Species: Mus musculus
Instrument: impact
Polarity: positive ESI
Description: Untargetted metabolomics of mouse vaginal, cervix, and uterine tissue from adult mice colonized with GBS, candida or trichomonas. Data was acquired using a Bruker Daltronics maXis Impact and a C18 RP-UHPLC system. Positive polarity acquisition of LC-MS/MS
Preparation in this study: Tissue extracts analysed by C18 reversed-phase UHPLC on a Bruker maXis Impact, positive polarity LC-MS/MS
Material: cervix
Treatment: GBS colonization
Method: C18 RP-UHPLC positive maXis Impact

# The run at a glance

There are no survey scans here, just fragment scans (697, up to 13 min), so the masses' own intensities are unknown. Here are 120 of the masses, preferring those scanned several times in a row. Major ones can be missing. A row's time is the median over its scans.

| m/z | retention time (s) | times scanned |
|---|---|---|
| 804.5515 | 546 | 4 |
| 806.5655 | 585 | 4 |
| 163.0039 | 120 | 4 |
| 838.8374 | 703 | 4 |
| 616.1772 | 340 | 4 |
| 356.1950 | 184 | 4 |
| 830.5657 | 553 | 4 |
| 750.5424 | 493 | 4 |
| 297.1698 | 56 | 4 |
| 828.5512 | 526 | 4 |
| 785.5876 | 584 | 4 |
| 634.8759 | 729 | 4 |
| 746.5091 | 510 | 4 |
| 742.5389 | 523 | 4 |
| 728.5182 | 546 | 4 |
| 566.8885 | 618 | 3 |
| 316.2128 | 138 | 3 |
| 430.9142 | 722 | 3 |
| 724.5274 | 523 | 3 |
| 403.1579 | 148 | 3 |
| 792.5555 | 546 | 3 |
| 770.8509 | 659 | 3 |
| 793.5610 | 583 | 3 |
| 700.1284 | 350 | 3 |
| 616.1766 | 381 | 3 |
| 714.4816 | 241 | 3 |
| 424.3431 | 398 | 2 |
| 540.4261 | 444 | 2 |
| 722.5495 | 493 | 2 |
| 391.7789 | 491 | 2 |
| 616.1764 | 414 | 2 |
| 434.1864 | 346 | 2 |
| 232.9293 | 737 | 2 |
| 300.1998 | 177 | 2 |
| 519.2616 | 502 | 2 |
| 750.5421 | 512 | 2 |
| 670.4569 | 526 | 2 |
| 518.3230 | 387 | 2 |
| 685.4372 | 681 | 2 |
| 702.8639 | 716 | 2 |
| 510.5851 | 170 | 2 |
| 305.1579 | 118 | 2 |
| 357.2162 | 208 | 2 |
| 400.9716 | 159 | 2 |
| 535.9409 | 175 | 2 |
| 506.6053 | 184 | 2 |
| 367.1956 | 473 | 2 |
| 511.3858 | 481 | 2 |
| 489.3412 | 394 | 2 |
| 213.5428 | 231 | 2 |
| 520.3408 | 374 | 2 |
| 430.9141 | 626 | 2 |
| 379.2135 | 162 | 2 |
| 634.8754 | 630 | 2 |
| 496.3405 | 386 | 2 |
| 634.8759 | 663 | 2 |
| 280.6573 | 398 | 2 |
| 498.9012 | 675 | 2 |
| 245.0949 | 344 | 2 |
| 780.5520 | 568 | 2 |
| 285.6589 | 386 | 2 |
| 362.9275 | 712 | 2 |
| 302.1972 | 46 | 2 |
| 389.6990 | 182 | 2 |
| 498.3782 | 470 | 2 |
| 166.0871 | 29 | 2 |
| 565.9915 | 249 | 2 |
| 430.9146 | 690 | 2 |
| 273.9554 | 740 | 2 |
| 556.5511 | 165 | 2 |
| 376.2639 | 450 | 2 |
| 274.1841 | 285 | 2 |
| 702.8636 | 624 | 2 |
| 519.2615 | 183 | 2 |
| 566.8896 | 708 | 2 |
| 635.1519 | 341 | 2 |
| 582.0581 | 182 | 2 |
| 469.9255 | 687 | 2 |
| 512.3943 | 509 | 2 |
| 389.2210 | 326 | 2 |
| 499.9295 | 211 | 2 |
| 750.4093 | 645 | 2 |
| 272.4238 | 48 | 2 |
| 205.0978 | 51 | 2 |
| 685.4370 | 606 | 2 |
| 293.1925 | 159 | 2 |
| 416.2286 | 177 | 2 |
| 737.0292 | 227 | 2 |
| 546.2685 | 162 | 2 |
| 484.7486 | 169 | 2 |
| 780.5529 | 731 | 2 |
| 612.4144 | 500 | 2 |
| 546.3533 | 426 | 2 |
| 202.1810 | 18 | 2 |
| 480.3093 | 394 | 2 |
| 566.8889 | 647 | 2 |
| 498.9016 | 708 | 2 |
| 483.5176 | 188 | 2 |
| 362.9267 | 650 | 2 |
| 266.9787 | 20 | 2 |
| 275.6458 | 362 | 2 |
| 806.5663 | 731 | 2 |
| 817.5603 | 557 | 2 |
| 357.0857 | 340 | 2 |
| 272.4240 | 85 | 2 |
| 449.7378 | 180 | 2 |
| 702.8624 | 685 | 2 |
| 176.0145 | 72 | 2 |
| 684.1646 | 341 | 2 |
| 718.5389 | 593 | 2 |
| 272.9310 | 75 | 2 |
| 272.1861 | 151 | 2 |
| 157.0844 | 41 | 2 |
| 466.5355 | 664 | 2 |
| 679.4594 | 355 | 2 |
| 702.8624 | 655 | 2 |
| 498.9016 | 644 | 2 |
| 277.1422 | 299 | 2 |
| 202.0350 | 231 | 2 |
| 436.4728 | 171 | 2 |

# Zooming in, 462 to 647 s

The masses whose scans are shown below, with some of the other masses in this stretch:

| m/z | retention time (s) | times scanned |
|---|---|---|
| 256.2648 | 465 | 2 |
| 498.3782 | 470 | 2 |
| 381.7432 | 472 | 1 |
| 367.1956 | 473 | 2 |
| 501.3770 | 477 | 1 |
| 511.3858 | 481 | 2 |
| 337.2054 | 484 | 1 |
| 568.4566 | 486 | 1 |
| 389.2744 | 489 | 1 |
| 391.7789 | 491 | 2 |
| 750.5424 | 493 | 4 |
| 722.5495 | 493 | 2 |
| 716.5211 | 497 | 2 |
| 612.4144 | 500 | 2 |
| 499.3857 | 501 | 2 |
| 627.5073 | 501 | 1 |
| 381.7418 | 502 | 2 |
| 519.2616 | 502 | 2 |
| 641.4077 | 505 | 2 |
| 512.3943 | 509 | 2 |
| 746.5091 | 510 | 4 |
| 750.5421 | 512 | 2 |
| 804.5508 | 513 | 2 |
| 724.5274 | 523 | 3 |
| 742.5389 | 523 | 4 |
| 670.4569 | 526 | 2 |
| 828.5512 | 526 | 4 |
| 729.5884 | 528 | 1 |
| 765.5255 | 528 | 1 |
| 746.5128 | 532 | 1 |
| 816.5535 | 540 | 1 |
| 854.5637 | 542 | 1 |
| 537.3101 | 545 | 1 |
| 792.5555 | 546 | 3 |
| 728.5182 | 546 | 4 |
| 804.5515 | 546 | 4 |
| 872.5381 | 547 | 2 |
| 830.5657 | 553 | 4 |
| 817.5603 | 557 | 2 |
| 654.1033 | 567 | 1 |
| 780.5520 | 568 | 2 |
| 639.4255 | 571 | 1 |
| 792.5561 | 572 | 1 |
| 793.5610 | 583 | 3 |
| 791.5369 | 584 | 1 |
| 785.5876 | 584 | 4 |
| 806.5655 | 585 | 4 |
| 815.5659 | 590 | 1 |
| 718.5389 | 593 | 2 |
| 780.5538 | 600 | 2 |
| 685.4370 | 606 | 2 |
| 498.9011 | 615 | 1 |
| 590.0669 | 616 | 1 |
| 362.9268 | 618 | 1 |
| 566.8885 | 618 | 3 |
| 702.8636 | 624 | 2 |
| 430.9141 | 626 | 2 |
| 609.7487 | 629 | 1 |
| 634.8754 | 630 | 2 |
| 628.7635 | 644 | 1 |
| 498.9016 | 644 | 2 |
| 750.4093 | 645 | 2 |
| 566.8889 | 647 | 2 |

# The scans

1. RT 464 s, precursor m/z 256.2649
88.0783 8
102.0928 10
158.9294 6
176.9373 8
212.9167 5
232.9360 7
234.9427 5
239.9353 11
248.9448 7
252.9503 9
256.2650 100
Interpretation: Ion formula C16H34NO+; adduct and structure open. A better scan would help confirm this.

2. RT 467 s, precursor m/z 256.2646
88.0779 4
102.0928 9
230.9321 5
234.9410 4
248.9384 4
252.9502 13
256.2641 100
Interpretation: Best ion formula, uncertain: C16H34NO+. A better scan would help confirm this.

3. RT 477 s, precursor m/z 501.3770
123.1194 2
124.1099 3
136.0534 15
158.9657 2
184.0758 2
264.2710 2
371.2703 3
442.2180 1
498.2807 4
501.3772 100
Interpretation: Best ion formula, uncertain: C26H54NaO7+. Another ion of the same compound would help confirm this.

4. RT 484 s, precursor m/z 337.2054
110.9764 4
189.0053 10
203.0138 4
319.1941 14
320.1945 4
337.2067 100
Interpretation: Best ion formula, uncertain: C19H30ClN2O+. A better scan would help confirm this.

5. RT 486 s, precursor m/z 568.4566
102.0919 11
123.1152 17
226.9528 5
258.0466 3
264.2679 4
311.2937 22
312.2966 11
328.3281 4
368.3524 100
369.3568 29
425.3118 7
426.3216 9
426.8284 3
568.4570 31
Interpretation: Likely formula C33H61NO6 ([M+H]+, ion C33H62NO6+). A better scan would help confirm this. Confidence 0.82.
Peak assignments:
  568.4570: precursor
  426.3216: C24H44NO5+
  368.3524: C23H46NO2+
  102.0919: C5H12NO+
Chance of each structure for C33H61NO6 [M+H]+:
  CCCCCCCCCCCCCCCCCC(=O)OCCN1C(C)(C)CC(OC(=O)CCC(=O)O)CC1(C)C (in silico) (0.18)
  something else (0.82)

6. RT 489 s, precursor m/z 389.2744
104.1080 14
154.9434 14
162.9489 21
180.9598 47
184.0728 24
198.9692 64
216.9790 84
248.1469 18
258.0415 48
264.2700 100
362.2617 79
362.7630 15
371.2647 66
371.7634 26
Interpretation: Losses from the precursor: H2O to 371.2647. By mass alone: 104.1080 C5H14NO+.

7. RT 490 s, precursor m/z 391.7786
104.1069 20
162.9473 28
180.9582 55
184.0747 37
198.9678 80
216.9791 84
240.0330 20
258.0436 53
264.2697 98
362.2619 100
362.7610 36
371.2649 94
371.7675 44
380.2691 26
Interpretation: By mass alone: 104.1069 C5H14NO+.

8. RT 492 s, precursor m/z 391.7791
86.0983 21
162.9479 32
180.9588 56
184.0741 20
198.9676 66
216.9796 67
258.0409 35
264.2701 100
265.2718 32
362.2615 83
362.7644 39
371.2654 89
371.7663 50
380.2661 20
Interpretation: Unassigned.

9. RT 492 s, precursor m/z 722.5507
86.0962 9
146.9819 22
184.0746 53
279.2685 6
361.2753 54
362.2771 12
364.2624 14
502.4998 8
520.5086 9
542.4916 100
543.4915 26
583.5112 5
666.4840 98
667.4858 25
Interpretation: Losses from the precursor: C6H12O6 to 542.4916. By mass alone: 86.0962 C5H12N+.

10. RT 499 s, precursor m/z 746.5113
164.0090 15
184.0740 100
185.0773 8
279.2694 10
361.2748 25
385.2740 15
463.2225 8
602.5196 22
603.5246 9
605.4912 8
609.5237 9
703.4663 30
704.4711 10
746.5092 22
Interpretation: Best ion formula, uncertain: C41H74NNaO7P+. Confidence 0.59.
Peak assignments:
  746.5092: precursor
  703.4663: C39H69NaO7P+ loss of C2H5N
  609.5237: C39H70NaO3+
  605.4912: C39H66NaO3+
  602.5196: C38H68NO4+
  463.2225: C23H37NaO6P+
  279.2694: C19H35O+
  164.0090: C2H8NNaO4P+

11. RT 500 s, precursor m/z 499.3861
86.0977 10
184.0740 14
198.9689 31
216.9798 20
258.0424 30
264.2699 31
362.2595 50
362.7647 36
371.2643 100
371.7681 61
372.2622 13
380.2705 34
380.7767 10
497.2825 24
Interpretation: By mass alone: 86.0977 C5H12N+.

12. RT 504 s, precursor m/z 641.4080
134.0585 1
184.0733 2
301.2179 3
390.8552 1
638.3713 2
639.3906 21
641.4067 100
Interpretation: Best ion formula, uncertain: C36H58NaO8+. A better scan would help confirm this.

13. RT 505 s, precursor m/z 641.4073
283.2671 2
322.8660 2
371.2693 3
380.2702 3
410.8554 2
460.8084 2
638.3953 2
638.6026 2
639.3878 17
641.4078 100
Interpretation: Best ion formula, uncertain: C36H58NaO8+. A better scan would help confirm this.

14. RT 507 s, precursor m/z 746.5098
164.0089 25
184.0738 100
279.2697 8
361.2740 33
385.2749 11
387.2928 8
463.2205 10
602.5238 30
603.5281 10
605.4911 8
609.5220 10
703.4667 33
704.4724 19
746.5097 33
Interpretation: Best ion formula, uncertain: C41H74NNaO7P+. Confidence 0.59.
Peak assignments:
  746.5097: precursor
  703.4667: C39H69NaO7P+ loss of C2H5N
  609.5220: C39H70NaO3+
  605.4911: C39H66NaO3+
  387.2928: C25H39O3+
  279.2697: C19H35O+
  164.0089: C2H8NNaO4P+

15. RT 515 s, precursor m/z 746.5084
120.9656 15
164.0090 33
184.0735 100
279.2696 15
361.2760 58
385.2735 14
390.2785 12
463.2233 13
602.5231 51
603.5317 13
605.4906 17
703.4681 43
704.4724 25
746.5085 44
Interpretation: Best ion formula, uncertain: C41H74NNaO7P+. Confidence 0.59.
Peak assignments:
  746.5085: precursor
  703.4681: C39H69NaO7P+ loss of C2H5N
  605.4906: C39H66NaO3+
  463.2233: C23H37NaO6P+
  361.2760: C23H37O3+
  279.2696: C19H35O+
  164.0090: C2H8NNaO4P+

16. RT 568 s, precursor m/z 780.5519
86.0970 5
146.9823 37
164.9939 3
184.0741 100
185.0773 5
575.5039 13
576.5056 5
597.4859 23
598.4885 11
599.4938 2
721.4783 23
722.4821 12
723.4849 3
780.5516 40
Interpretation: Best ion formula, uncertain: C42H80NNaO8P+. Confidence 0.62. Class: Glycerophospholipids.
Peak assignments:
  780.5516: precursor
  721.4783: C39H71NaO8P+ loss of C3H9N
  146.9823: C2H5NaO4P+
  86.0970: C5H12N+

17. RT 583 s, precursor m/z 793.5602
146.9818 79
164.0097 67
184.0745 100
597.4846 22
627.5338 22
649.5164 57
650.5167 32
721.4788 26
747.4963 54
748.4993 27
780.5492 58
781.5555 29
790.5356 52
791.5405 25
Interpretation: Best ion formula, uncertain: C45H79NO8P+.

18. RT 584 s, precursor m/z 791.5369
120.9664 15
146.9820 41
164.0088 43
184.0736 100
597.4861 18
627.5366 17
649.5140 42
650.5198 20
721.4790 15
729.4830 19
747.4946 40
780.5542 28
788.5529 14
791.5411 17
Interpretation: Best ion formula, uncertain: C45H77NO8P+. The selected precursor is its M+1 isotope peak. Confidence 0.66.

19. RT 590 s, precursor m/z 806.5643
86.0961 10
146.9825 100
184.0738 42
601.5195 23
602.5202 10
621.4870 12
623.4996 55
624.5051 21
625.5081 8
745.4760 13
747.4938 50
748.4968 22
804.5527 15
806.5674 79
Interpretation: Best ion formula, uncertain: C44H82NNaO8P+. Confidence 0.74. Class: Glycerophospholipids.
Peak assignments:
  806.5674: precursor
  747.4938: C41H73NaO8P+ loss of C3H9N
  146.9825: C2H5NaO4P+
  86.0961: C5H12N+

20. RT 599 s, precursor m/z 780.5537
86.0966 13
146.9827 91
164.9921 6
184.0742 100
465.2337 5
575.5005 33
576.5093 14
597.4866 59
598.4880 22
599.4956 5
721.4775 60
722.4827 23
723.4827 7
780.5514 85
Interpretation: Best ion formula, uncertain: C42H80NNaO8P+. Confidence 0.62. Class: Glycerophospholipids.
Peak assignments:
  780.5514: precursor
  721.4775: C39H71NaO8P+ loss of C3H9N
  164.9921: C2H7NaO5P+
  146.9827: C2H5NaO4P+
  86.0966: C5H12N+

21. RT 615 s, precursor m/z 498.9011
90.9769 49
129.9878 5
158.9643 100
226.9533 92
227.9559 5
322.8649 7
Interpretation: Reads as salt cluster ion. Confidence 0.96.

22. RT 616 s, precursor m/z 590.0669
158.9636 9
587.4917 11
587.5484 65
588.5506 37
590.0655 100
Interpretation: Reads as inorganic or metal-containing ion. Confidence 0.80.

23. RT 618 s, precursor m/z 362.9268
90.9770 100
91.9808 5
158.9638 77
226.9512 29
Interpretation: Reads as salt cluster ion. Confidence 0.80.

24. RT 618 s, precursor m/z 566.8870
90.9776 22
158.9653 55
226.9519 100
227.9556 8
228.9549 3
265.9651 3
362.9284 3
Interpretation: Reads as salt cluster ion. Confidence 0.80.

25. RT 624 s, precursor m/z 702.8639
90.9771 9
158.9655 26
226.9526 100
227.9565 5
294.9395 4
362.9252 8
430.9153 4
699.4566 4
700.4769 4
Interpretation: Reads as salt cluster ion. A better scan would help confirm this. Confidence 0.70.

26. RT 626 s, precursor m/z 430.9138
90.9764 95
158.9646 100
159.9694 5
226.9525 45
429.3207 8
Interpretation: Reads as salt cluster ion. Confidence 0.80.

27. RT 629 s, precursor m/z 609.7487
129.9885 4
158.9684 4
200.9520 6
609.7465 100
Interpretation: Reads as inorganic or metal-containing ion. A better scan would help confirm this. Confidence 0.78.

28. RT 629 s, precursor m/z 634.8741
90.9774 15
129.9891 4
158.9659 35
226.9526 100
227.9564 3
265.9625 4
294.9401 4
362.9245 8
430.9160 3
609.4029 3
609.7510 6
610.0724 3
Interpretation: Reads as salt cluster ion. Confidence 0.80.

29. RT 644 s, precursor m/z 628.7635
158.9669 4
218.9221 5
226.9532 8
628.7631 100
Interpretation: Reads as inorganic or metal-containing ion. Confidence 0.80.

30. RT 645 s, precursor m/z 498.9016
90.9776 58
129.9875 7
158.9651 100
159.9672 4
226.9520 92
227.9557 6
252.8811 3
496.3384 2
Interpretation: Reads as salt cluster ion. Confidence 0.96.

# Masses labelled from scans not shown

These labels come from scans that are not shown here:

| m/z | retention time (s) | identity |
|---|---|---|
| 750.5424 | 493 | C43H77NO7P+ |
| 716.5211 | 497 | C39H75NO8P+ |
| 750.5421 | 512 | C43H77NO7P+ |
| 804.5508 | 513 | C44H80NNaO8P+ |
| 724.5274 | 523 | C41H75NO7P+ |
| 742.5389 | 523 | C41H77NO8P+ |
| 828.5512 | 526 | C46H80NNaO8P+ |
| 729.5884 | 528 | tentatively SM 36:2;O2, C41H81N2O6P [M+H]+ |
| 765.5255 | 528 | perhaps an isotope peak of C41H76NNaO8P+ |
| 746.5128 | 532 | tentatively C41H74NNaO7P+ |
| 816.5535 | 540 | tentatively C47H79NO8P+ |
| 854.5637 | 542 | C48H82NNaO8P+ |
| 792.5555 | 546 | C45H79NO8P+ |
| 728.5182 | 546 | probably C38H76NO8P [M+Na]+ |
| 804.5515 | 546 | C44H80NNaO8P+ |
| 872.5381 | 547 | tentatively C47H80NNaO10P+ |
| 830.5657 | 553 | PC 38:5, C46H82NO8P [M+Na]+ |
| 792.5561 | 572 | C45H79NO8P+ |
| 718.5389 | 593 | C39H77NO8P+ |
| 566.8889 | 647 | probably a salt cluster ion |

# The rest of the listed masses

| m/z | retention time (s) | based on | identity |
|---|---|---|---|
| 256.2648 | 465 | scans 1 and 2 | probably C16H34NO+ |
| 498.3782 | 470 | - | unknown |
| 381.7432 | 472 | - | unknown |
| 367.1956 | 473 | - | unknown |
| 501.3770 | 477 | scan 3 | tentatively C26H54NaO7+ |
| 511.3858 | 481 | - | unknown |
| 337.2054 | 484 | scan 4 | tentatively C19H30ClN2O+ |
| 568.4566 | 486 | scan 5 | probably C33H61NO6 [M+H]+ |
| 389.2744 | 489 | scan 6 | unknown |
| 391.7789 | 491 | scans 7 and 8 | unknown |
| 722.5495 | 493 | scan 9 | unknown |
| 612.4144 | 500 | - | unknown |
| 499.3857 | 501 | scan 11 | unknown |
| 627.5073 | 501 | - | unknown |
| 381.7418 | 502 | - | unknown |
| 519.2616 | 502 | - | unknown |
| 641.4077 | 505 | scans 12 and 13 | tentatively C36H58NaO8+ |
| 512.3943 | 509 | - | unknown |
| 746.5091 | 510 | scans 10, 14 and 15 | tentatively C41H74NNaO7P+ |
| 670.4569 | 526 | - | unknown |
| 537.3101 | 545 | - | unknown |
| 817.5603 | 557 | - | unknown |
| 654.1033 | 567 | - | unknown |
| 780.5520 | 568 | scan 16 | tentatively C42H80NNaO8P+ |
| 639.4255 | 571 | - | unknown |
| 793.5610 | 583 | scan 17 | perhaps an isotope peak of C45H79NO8P+ |
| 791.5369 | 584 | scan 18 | perhaps an isotope peak of C45H77NO8P+ |
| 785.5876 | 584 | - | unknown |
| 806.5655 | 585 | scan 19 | tentatively C44H82NNaO8P+ |
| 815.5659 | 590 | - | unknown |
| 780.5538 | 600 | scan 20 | tentatively C42H80NNaO8P+ |
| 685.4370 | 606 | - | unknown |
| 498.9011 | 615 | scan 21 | probably a salt cluster ion |
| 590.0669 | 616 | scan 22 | probably an inorganic or metal-containing ion |
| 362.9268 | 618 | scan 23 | probably a salt cluster ion |
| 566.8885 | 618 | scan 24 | probably a salt cluster ion |
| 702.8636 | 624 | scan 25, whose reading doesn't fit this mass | unknown |
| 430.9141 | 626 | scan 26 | probably a salt cluster ion |
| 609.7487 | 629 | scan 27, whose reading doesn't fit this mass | unknown |
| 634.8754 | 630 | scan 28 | probably a salt cluster ion |
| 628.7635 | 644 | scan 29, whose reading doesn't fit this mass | unknown |
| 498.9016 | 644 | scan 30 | probably a salt cluster ion |
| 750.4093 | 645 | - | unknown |